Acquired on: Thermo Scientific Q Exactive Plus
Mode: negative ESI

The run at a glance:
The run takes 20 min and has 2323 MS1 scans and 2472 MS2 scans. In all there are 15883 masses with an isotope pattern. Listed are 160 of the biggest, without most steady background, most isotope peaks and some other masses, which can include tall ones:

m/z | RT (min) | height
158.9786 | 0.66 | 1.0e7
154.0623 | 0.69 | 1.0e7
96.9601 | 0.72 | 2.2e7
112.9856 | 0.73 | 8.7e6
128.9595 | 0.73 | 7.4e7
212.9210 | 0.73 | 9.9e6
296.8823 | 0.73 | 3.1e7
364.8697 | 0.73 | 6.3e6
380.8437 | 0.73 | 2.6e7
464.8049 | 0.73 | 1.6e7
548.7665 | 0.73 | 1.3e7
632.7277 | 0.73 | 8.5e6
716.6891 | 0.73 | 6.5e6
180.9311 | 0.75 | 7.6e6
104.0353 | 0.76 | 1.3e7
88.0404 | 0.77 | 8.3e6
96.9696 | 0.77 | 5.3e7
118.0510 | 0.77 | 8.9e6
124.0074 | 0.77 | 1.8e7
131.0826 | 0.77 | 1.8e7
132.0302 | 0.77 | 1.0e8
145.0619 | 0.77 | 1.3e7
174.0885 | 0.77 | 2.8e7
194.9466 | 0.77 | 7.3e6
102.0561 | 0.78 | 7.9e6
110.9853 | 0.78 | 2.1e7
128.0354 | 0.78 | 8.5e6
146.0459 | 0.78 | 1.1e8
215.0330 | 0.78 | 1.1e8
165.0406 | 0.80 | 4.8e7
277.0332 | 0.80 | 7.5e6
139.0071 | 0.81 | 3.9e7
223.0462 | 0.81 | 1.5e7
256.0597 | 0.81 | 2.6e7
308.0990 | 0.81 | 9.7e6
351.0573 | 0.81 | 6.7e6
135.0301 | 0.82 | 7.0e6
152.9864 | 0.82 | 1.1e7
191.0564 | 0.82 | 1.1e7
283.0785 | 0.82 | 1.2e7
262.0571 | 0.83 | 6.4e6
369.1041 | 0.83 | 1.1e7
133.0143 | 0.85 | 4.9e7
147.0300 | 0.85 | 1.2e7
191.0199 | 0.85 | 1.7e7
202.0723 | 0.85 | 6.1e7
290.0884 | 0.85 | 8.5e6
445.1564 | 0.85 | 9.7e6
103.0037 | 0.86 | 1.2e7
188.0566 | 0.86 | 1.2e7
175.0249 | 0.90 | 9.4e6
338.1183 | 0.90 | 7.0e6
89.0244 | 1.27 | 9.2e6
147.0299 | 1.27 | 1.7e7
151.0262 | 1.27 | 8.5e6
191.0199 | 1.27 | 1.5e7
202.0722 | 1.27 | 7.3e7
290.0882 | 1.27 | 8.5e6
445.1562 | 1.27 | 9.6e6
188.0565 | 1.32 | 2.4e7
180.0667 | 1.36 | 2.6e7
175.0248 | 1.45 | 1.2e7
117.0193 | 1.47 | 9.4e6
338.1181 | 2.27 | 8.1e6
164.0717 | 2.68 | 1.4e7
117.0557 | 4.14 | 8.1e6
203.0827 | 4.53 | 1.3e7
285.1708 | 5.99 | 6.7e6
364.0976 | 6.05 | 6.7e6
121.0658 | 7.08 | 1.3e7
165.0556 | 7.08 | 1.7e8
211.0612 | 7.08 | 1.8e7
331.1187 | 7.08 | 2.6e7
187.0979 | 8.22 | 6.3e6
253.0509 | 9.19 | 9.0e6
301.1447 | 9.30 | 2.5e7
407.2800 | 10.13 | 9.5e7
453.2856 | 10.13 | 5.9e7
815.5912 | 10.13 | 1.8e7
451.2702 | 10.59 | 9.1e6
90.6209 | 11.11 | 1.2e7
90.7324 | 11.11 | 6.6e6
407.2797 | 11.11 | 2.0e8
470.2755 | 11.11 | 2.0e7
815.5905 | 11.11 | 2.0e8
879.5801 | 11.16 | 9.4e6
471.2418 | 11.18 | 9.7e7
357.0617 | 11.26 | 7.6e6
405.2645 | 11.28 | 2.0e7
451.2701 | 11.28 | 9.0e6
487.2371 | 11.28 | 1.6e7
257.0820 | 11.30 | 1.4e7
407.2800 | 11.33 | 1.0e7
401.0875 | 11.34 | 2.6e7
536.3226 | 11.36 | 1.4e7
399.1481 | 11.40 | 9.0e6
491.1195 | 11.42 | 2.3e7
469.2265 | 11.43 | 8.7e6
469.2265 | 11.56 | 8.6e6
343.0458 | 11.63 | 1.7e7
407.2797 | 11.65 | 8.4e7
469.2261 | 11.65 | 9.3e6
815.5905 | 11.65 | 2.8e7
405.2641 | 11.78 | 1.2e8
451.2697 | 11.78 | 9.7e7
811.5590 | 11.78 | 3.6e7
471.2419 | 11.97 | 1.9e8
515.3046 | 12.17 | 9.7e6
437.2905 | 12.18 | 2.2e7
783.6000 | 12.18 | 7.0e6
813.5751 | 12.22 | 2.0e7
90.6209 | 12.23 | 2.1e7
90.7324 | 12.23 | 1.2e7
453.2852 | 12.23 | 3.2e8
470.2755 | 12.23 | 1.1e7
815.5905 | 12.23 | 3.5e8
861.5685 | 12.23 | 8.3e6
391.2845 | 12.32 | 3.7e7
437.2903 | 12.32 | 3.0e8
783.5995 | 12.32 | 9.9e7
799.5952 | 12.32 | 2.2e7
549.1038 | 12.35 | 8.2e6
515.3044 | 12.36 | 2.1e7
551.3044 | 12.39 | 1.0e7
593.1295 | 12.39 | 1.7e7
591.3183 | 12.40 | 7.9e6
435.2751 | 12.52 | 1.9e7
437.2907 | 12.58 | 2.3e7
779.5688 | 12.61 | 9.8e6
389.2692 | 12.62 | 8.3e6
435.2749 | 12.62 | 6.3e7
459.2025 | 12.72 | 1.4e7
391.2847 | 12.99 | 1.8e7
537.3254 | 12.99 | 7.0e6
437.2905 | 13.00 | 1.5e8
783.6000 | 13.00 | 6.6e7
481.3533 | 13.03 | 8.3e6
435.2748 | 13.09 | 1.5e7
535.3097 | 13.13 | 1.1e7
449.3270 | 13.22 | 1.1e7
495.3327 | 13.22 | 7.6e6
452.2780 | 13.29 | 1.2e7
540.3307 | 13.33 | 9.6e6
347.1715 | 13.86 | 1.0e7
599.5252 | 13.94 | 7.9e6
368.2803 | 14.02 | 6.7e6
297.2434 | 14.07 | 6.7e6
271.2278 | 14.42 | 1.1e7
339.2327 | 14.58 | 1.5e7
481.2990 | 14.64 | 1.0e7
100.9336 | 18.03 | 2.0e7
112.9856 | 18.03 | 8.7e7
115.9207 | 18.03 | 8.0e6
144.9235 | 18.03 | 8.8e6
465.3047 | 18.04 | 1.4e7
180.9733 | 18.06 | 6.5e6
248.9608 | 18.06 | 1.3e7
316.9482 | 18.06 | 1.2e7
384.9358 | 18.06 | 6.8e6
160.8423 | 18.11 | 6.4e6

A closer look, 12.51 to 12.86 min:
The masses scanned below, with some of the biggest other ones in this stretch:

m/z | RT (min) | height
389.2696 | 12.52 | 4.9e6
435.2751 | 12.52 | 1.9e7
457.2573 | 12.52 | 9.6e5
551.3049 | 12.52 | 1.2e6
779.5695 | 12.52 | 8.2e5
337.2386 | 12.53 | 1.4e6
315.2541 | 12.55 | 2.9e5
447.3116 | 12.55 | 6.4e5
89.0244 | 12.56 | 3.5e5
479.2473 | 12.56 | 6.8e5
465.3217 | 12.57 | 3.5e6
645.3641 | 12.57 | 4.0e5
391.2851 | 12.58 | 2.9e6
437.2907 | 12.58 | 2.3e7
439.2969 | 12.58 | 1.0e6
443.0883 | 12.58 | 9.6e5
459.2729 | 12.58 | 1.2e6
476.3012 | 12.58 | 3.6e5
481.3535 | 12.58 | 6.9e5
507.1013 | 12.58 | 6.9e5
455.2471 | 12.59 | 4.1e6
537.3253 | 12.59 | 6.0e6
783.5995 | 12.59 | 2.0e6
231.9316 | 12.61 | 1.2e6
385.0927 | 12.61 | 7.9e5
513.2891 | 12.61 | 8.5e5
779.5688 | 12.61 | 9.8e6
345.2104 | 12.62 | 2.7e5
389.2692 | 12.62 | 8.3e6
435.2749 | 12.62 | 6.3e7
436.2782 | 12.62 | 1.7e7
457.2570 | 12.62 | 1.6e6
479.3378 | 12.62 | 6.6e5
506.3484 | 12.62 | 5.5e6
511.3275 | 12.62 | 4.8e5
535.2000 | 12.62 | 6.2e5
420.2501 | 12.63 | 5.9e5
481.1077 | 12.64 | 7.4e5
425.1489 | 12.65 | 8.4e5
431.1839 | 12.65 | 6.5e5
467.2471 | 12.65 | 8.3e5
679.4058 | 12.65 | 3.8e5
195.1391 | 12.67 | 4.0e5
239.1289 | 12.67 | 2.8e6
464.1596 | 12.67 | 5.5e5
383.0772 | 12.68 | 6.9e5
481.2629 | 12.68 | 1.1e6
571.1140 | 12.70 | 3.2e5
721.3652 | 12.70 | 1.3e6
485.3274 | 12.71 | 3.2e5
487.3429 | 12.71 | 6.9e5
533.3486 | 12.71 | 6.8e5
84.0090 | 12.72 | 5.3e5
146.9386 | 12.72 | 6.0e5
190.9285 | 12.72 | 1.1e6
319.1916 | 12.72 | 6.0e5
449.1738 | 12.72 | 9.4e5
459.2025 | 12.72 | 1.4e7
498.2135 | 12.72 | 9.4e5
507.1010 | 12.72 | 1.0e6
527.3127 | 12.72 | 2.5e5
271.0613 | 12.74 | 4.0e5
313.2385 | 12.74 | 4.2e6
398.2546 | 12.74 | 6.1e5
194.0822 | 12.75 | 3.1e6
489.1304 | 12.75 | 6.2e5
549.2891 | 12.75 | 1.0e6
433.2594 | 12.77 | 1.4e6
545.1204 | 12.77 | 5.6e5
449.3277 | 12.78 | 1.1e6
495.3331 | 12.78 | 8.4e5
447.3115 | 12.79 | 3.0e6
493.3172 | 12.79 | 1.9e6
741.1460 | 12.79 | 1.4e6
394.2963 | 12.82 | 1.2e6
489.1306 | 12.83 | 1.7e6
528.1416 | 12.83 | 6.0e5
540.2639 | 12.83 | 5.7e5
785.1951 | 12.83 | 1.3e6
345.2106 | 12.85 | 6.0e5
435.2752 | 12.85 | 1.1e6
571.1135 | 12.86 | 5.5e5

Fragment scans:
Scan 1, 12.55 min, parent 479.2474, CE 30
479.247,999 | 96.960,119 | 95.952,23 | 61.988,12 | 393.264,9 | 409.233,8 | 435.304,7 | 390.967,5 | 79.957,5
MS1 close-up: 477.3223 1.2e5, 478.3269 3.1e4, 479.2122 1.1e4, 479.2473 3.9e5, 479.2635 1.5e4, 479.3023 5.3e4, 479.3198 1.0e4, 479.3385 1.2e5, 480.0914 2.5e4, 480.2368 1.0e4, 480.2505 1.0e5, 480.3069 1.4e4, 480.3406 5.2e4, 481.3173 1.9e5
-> Best ion formula, uncertain: C26H39O6S-.
Fragment ions:
  96.960: HO4S-
  393.264: C23H37O5- loss of C3H2OS
  479.247: C26H39O6S- (precursor)

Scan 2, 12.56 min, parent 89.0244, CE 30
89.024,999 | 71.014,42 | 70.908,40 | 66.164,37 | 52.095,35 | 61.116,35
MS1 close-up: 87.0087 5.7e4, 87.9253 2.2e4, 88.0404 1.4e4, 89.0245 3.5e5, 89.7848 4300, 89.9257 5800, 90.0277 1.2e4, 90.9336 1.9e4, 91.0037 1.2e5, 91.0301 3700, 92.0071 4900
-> The ion is C3H5O3-. This scan alone may not settle the call.

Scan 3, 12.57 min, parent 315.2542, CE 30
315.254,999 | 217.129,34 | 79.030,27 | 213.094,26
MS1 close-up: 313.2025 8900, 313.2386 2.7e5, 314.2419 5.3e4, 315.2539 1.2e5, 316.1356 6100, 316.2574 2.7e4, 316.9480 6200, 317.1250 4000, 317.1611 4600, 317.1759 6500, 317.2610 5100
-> The ion is C18H35O4-.

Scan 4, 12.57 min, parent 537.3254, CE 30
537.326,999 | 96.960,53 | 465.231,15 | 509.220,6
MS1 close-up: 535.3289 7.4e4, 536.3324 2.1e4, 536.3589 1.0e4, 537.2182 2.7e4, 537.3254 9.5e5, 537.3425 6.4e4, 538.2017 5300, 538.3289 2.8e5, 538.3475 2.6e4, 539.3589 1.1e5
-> The ion is C30H49O6S-. This scan alone may not settle the call.
Fragment ions:
  96.960: HO4S-
  465.231: C25H37O6S- loss of C5H12
  537.326: C30H49O6S- (precursor)

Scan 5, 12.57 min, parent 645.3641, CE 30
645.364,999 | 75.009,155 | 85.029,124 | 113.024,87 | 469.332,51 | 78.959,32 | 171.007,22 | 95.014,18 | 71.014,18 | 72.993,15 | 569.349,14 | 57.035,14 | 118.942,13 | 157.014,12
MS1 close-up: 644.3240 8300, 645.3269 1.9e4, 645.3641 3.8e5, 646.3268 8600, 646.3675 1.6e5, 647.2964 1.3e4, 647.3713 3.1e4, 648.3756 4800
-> Ion C36H53O10-, likely [M-H]- of C36H54O10; structure open. Likely class: Prenol lipids.
Fragment ions:
  57.035: C3H5O-
  71.014: C3H3O2-
  72.993: C2HO3-
  75.009: C2H3O3-
  85.029: C4H5O2-
  95.014: C5H3O2-
  113.024: C5H5O3-
  157.014: C6H5O5-
  469.332: C30H45O4-
  569.349: C34H49O7- loss of C2H4O3
  645.364: C36H53O10- (precursor)

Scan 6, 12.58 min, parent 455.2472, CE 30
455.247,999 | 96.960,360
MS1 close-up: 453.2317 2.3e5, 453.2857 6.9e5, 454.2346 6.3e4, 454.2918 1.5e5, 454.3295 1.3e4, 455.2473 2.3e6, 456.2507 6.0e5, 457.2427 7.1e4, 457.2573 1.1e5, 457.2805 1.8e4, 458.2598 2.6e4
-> Likely SLCA - Sulfolithocholic acid, CC(CCC(=O)O)C1CCC2C3CCC4CC(OS(=O)(=O)O)CCC4(C)C3CCC12C or a close isomer (C24H40O6S, [M-H]-).
Fragment ions:
  96.960: HO4S-
  455.247: C24H39O6S- (precursor)
Possible structures for C24H40O6S [M-H]- (probability):
  SLCA - Sulfolithocholic acid, CC(CCC(=O)O)C1CCC2C3CCC4CC(OS(=O)(=O)O)CCC4(C)C3CCC12C (0.48)
  none of these (0.52)

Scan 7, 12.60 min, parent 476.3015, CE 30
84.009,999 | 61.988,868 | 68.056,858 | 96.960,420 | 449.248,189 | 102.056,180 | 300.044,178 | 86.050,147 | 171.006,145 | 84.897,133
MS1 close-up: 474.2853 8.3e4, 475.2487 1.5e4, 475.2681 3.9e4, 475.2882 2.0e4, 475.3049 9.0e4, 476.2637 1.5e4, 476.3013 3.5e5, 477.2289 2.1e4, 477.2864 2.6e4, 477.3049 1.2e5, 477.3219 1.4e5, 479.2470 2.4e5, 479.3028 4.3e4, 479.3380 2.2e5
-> Best ion formula, uncertain: C27H42NO6-. Another ion of the same compound would help confirm this.

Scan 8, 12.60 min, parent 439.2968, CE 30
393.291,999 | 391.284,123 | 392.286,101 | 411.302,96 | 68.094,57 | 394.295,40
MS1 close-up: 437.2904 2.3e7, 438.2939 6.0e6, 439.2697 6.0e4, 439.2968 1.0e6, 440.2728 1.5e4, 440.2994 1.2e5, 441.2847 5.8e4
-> Best ion formula, uncertain: C25H41O6-. What was isolated is the M+2 isotope of that ion.

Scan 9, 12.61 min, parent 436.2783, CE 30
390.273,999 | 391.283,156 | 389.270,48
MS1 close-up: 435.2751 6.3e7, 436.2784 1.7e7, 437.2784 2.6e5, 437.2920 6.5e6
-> Best ion formula, uncertain: C25H39O6-. What was isolated is the M+1 isotope of that ion.

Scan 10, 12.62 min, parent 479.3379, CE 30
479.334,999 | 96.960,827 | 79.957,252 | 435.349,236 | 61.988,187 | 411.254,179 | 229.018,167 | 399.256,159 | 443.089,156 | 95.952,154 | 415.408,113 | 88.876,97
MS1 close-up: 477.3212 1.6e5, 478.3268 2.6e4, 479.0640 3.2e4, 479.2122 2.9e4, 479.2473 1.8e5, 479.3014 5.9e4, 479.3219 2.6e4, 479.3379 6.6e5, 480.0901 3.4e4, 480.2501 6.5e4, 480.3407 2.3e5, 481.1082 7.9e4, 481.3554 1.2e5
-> Best ion formula, uncertain: C28H47O6-. This scan alone may not settle the call.

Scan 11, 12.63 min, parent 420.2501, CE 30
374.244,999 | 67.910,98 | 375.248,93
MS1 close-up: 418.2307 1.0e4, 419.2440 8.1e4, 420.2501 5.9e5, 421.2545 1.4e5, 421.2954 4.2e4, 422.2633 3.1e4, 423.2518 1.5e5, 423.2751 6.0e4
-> The ion is C22H34N3O5-. Likely class: Benzene and substituted derivatives. This scan alone may not settle the call.
Fragment ions:
  374.244: C21H32N3O3- loss of CH2O2

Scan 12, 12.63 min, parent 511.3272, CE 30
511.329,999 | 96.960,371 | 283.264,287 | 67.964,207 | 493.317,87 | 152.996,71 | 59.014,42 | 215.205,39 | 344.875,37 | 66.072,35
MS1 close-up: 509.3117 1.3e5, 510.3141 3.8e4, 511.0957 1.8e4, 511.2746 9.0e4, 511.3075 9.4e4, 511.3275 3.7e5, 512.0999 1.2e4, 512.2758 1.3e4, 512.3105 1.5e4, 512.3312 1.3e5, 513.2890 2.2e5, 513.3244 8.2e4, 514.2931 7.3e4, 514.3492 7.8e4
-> Best ion formula, uncertain: C28H47O8-. This scan alone may not settle the call.

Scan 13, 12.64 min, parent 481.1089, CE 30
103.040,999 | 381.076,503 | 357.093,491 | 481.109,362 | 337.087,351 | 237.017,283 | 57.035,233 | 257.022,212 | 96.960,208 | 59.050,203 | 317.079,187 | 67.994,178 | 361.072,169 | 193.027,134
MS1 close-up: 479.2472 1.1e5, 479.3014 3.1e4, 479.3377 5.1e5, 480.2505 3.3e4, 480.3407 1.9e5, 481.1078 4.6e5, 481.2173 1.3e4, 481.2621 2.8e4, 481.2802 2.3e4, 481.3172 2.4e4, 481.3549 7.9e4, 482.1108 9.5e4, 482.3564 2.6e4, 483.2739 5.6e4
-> No formula scored well. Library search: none.

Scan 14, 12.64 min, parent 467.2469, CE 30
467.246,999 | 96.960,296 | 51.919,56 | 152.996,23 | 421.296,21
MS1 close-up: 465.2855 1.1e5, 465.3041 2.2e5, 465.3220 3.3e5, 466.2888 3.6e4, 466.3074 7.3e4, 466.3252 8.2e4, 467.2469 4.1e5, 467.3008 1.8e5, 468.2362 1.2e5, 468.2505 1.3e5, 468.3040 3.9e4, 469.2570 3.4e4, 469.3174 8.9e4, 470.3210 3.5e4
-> Ion C25H39O6S-, likely [M-H]- of C25H40O6S; structure open.
Fragment ions:
  96.960: HO4S-
  467.246: C25H39O6S- (precursor)
Possible structures for C25H40O6S [M-H]- (probability):
  halisulfate 9, CC1CCC2C(=CCCC2(C)C)C1(C)CCC(CCCC1=CC(=O)OC1)COS(=O)(=O)O (0.43)
  CC1CCC2C(=CCCC2(C)C)C1(C)CCC(CCCC1=CCOC1=O)COS(=O)(=O)O (0.06)
  none of these (0.51)

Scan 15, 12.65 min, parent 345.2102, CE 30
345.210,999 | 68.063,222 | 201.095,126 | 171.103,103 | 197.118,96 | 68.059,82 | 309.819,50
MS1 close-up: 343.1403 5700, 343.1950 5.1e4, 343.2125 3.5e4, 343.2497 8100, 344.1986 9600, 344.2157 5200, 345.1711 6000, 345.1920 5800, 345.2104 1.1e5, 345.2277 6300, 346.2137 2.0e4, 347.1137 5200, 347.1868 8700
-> Ion C18H33O4S-, likely [M-H]- of C18H34O4S; structure open. Likely class: Fatty Acyls. This scan alone may not settle the call.
Fragment ions:
  171.103: C9H15O3-
  197.118: C11H17O3-
  201.095: C10H17O2S-
  345.210: C18H33O4S- (precursor)

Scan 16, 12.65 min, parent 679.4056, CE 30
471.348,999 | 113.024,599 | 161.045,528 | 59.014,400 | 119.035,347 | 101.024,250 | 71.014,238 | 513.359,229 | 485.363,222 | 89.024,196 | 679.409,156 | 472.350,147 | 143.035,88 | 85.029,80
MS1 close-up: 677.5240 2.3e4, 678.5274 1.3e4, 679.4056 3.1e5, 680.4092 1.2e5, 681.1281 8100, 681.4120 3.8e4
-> Ion C37H59O11-, likely [M+HCOO]- of C36H58O9; structure open.
Fragment ions:
  59.014: C2H3O2-
  71.014: C3H3O2-
  85.029: C4H5O2-
  89.024: C3H5O3-
  101.024: C4H5O3-
  113.024: C5H5O3-
  119.035: C4H7O4-
  143.035: C6H7O4-
  161.045: C6H9O5-
  471.348: C30H47O4-
  485.363: C31H49O4-
  513.359: C32H49O5-
  679.409: C37H59O11- (precursor)

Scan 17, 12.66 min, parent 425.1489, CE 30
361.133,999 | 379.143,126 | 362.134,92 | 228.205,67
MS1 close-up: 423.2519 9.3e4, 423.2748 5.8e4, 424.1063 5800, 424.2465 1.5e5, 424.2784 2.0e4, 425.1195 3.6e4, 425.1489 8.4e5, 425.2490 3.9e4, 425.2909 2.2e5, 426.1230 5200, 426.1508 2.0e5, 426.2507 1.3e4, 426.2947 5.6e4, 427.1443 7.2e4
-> Losses from the precursor: CH2O2 to 379.143, CH2O2 + H2O to 361.133. No formula scored well. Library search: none.

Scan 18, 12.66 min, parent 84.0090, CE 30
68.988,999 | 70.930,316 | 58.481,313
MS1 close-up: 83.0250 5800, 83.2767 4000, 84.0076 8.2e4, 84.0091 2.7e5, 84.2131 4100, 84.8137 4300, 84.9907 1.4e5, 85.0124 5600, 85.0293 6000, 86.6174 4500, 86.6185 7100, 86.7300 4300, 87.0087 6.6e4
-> The ion is C3H2NO2-. This scan alone may not settle the call. Much of the strong signal is not assigned to this ion.

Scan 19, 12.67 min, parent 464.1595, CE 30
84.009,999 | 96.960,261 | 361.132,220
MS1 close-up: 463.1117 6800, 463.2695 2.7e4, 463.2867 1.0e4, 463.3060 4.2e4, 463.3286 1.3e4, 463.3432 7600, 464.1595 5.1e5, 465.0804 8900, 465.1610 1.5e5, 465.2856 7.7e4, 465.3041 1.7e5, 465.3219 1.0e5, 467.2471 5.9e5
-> Formula only (level 4): C19H31NO10S, [M-H]-.
Fragment ions:
  84.009: C3H2NO2-
  96.960: HO4S-
  361.132: C16H25O7S-

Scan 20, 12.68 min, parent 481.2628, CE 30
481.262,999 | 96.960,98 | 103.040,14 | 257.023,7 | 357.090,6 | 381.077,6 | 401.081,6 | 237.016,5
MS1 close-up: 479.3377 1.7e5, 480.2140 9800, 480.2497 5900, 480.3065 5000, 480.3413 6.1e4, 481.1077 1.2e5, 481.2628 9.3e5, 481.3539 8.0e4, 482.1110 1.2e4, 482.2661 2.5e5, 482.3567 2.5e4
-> Best ion formula, uncertain: C26H41O6S-.
Fragment ions:
  96.960: HO4S-
  103.040: C4H7O3-
  481.262: C26H41O6S- (precursor)

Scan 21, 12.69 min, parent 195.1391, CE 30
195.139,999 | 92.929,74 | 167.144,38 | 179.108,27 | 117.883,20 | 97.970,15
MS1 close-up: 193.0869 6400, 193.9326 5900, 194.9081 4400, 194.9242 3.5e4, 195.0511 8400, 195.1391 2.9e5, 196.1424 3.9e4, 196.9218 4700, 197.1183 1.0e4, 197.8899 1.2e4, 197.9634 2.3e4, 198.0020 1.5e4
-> The ion is C12H19O2-.

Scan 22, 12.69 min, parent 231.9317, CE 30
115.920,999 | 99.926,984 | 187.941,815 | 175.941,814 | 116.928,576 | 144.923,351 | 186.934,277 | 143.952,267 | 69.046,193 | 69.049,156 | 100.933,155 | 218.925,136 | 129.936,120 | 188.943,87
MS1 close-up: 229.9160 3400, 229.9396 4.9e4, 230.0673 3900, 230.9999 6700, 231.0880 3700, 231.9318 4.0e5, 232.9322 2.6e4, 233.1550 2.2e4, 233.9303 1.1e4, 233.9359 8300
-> Reads as inorganic or metal-containing ion.

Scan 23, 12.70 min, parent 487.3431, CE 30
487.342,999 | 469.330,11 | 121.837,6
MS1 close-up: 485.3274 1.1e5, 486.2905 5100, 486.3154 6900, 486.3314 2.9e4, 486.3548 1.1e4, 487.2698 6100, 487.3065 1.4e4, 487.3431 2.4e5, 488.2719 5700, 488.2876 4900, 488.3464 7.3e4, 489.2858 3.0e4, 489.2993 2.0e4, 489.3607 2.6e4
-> The ion is C30H47O5-. This scan alone may not settle the call.
Fragment ions:
  469.330: C30H45O4- loss of H2O
  487.342: C30H47O5- (precursor)
Possible structures for C30H48O5 [M-H]- (probability):
  CC1(C2CCC3(C(=O)O)CCC4(C)C(CCC5C6(C)CCC(O)C(C)(CO)C6CCC54C)C23)CO1 (0.10)
  CC1(C)C(O)CCC2(C)C1CCC1(C)C2CCC2C3C(C(C=O)CO)CCC3(C(=O)O)CCC21C (0.05)
  CC1CCC2(C(=O)O)CCC3(CO)C(=CCC4C5(C)CC(O)C(O)C(C)(C)C5CCC43C)C2C1C (0.04)
  none of these (0.81)

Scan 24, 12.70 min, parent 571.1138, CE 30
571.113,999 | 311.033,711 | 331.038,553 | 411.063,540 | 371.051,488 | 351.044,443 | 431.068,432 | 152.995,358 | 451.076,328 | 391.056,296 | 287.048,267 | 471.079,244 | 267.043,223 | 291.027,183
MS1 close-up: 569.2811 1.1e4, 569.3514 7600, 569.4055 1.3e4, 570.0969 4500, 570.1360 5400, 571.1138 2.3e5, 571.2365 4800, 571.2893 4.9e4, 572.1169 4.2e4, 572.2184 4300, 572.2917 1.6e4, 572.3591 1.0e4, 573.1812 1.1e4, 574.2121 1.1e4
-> No formula scored well. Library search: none.

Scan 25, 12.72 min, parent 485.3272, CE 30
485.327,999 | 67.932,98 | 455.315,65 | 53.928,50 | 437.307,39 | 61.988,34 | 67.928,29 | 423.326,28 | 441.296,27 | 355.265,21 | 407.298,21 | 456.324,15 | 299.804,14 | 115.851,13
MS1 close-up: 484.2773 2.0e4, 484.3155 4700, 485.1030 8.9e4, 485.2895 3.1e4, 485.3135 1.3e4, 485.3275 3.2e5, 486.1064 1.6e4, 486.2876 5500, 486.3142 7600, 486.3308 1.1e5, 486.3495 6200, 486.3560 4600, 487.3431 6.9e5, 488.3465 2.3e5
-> Best ion formula, uncertain: C30H45O5-.

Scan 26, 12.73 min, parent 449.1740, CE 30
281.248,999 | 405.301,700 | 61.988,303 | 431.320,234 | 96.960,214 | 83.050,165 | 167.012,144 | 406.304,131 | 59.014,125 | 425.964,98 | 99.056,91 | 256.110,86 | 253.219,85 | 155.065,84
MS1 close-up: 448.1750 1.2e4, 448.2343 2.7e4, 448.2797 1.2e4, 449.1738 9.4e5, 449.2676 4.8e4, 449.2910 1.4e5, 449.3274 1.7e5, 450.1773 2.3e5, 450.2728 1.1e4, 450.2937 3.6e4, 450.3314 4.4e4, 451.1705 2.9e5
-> No formula scored well. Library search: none.

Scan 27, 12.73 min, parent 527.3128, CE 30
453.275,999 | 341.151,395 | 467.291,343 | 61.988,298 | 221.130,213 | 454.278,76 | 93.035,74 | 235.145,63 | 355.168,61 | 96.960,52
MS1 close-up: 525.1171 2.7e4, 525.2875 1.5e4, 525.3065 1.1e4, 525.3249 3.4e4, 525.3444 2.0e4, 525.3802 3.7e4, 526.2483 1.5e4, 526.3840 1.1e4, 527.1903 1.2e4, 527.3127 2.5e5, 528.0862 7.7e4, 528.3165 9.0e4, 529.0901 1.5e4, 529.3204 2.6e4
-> Best ion formula, uncertain: C30H43N2O6-.
Fragment ions:
  93.035: C6H5O-
  221.130: C12H17N2O2-
  235.145: C13H19N2O2-
  341.151: C19H21N2O4-
  453.275: C27H37N2O4- loss of C3H6O2
  467.291: C28H39N2O4- loss of C2H4O2

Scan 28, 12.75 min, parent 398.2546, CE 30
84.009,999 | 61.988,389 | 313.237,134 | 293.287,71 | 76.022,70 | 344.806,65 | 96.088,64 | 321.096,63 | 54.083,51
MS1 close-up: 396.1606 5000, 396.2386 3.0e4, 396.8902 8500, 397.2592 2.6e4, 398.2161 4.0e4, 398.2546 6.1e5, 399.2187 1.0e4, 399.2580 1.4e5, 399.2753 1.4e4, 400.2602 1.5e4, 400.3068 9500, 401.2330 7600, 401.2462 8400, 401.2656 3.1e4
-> Candidate ion formulas, none certain: C21H36NO6- 0.88. Assuming C21H36NO6-: assigned product ions: 313.237 C18H33O4-, 84.009 C3H2NO2-. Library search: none.

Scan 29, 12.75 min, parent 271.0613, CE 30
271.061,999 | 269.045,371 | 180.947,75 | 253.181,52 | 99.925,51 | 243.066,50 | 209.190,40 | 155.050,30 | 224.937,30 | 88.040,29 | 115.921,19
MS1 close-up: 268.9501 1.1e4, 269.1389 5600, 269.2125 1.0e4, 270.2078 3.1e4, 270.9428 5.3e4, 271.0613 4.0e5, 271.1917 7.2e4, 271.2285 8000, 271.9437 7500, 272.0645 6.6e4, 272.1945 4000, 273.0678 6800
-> Ion C15H11O5-, likely [M-H]- of C15H12O5; structure open.

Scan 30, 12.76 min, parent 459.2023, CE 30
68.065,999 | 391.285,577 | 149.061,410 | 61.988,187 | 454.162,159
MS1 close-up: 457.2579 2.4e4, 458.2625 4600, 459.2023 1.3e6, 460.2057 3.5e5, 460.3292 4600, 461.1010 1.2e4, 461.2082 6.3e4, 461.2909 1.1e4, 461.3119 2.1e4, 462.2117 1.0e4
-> Best ion formula, uncertain: C25H31O8-. Much of the strong signal is not assigned to this ion.

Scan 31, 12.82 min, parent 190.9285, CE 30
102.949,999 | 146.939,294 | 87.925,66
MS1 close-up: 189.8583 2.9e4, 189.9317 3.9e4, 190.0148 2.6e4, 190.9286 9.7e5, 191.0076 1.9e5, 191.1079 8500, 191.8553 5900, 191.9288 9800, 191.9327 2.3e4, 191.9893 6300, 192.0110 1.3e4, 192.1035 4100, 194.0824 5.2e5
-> Reads as inorganic or metal-containing ion.

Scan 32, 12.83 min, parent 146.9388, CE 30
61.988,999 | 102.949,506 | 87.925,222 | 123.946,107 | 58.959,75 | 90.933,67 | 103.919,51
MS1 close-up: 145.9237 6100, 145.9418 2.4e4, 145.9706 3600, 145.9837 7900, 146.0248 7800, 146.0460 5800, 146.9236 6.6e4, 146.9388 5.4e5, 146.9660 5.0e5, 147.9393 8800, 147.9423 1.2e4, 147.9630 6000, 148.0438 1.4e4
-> Reads as inorganic or metal-containing ion. The spectrum may be mixed.

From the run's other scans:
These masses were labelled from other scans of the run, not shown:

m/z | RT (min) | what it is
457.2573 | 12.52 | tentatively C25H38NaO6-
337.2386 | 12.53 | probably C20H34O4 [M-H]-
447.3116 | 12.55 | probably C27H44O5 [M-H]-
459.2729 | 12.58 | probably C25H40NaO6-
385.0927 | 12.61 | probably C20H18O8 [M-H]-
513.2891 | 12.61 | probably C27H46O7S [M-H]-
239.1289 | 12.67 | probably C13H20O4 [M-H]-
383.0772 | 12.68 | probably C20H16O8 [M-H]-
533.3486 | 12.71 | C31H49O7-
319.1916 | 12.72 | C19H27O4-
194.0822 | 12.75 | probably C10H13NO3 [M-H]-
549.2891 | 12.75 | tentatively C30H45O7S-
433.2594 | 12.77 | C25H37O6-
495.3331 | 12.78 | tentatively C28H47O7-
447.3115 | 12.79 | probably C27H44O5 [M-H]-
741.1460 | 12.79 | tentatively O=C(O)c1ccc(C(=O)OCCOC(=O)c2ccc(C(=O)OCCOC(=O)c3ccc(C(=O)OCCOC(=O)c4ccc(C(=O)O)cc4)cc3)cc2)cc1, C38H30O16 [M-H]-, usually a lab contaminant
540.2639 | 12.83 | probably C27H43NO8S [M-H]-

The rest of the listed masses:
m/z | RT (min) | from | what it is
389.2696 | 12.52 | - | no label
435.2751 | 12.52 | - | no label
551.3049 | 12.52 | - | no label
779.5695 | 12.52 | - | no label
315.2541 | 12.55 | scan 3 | probably C18H35O4-
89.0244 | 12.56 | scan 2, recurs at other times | probably C3H5O3- (perhaps background, or a peak's tail)
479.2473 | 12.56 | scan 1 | tentatively C26H39O6S-
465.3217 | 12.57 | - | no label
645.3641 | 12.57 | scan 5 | probably C36H54O10 [M-H]-
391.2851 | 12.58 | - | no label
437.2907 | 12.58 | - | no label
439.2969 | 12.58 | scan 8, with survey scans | probably an isotope peak of 437.2907
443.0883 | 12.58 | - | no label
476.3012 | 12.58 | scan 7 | tentatively C27H42NO6-
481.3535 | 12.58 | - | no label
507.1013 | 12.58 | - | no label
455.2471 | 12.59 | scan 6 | likely SLCA - Sulfolithocholic acid or an isomer, C24H40O6S [M-H]-
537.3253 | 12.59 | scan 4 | probably C30H49O6S-
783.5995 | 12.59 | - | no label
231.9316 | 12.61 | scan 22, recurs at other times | probably an inorganic or metal-containing ion (perhaps background, or a peak's tail)
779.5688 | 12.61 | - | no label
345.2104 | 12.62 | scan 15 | probably C18H34O4S [M-H]-
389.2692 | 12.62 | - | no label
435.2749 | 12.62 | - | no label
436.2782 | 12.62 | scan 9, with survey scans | probably an isotope peak of 435.2749
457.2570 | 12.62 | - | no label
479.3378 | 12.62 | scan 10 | tentatively C28H47O6-
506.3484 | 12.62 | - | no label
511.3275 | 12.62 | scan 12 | tentatively C28H47O8-
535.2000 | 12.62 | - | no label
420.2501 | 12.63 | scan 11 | probably C22H34N3O5-
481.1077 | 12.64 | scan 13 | no label
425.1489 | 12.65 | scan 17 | no label
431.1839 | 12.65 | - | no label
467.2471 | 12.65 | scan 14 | probably C25H40O6S [M-H]-
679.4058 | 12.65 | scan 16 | probably C36H58O9 [M+HCOO]-
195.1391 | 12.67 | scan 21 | probably C12H19O2-
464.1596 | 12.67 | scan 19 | probably C19H31NO10S [M-H]-
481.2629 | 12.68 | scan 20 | tentatively C26H41O6S-
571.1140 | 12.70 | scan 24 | no label
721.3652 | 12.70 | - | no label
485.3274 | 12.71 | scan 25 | tentatively C30H45O5-
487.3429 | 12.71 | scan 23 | probably C30H47O5-
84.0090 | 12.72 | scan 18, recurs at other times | probably C3H2NO2- (the spectrum may be mixed) (perhaps background, or a peak's tail)
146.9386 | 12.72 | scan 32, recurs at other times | probably an inorganic or metal-containing ion (perhaps background, or a peak's tail)
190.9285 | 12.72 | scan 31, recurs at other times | probably an inorganic or metal-containing ion (perhaps background, or a peak's tail)
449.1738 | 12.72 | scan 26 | no label
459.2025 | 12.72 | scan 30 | tentatively C25H31O8- (the spectrum may be mixed)
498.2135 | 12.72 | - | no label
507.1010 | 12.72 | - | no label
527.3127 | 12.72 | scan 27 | tentatively C30H43N2O6-
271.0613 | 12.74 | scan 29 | probably C15H12O5 [M-H]-
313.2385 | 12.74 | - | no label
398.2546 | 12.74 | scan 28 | no label
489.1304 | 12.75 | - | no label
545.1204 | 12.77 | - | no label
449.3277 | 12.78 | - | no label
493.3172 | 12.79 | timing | probably [M+HCOO]- of the molecule that gives 447.3115 (C27H44O5)
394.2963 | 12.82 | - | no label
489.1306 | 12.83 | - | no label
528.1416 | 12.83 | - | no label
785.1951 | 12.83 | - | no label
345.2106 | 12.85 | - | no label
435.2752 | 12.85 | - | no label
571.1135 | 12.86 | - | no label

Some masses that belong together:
- At 12.79 min, 2 masses probably come from one molecule, C27H44O5: 447.3115 [M-H]- and 493.3172 [M+HCOO]-.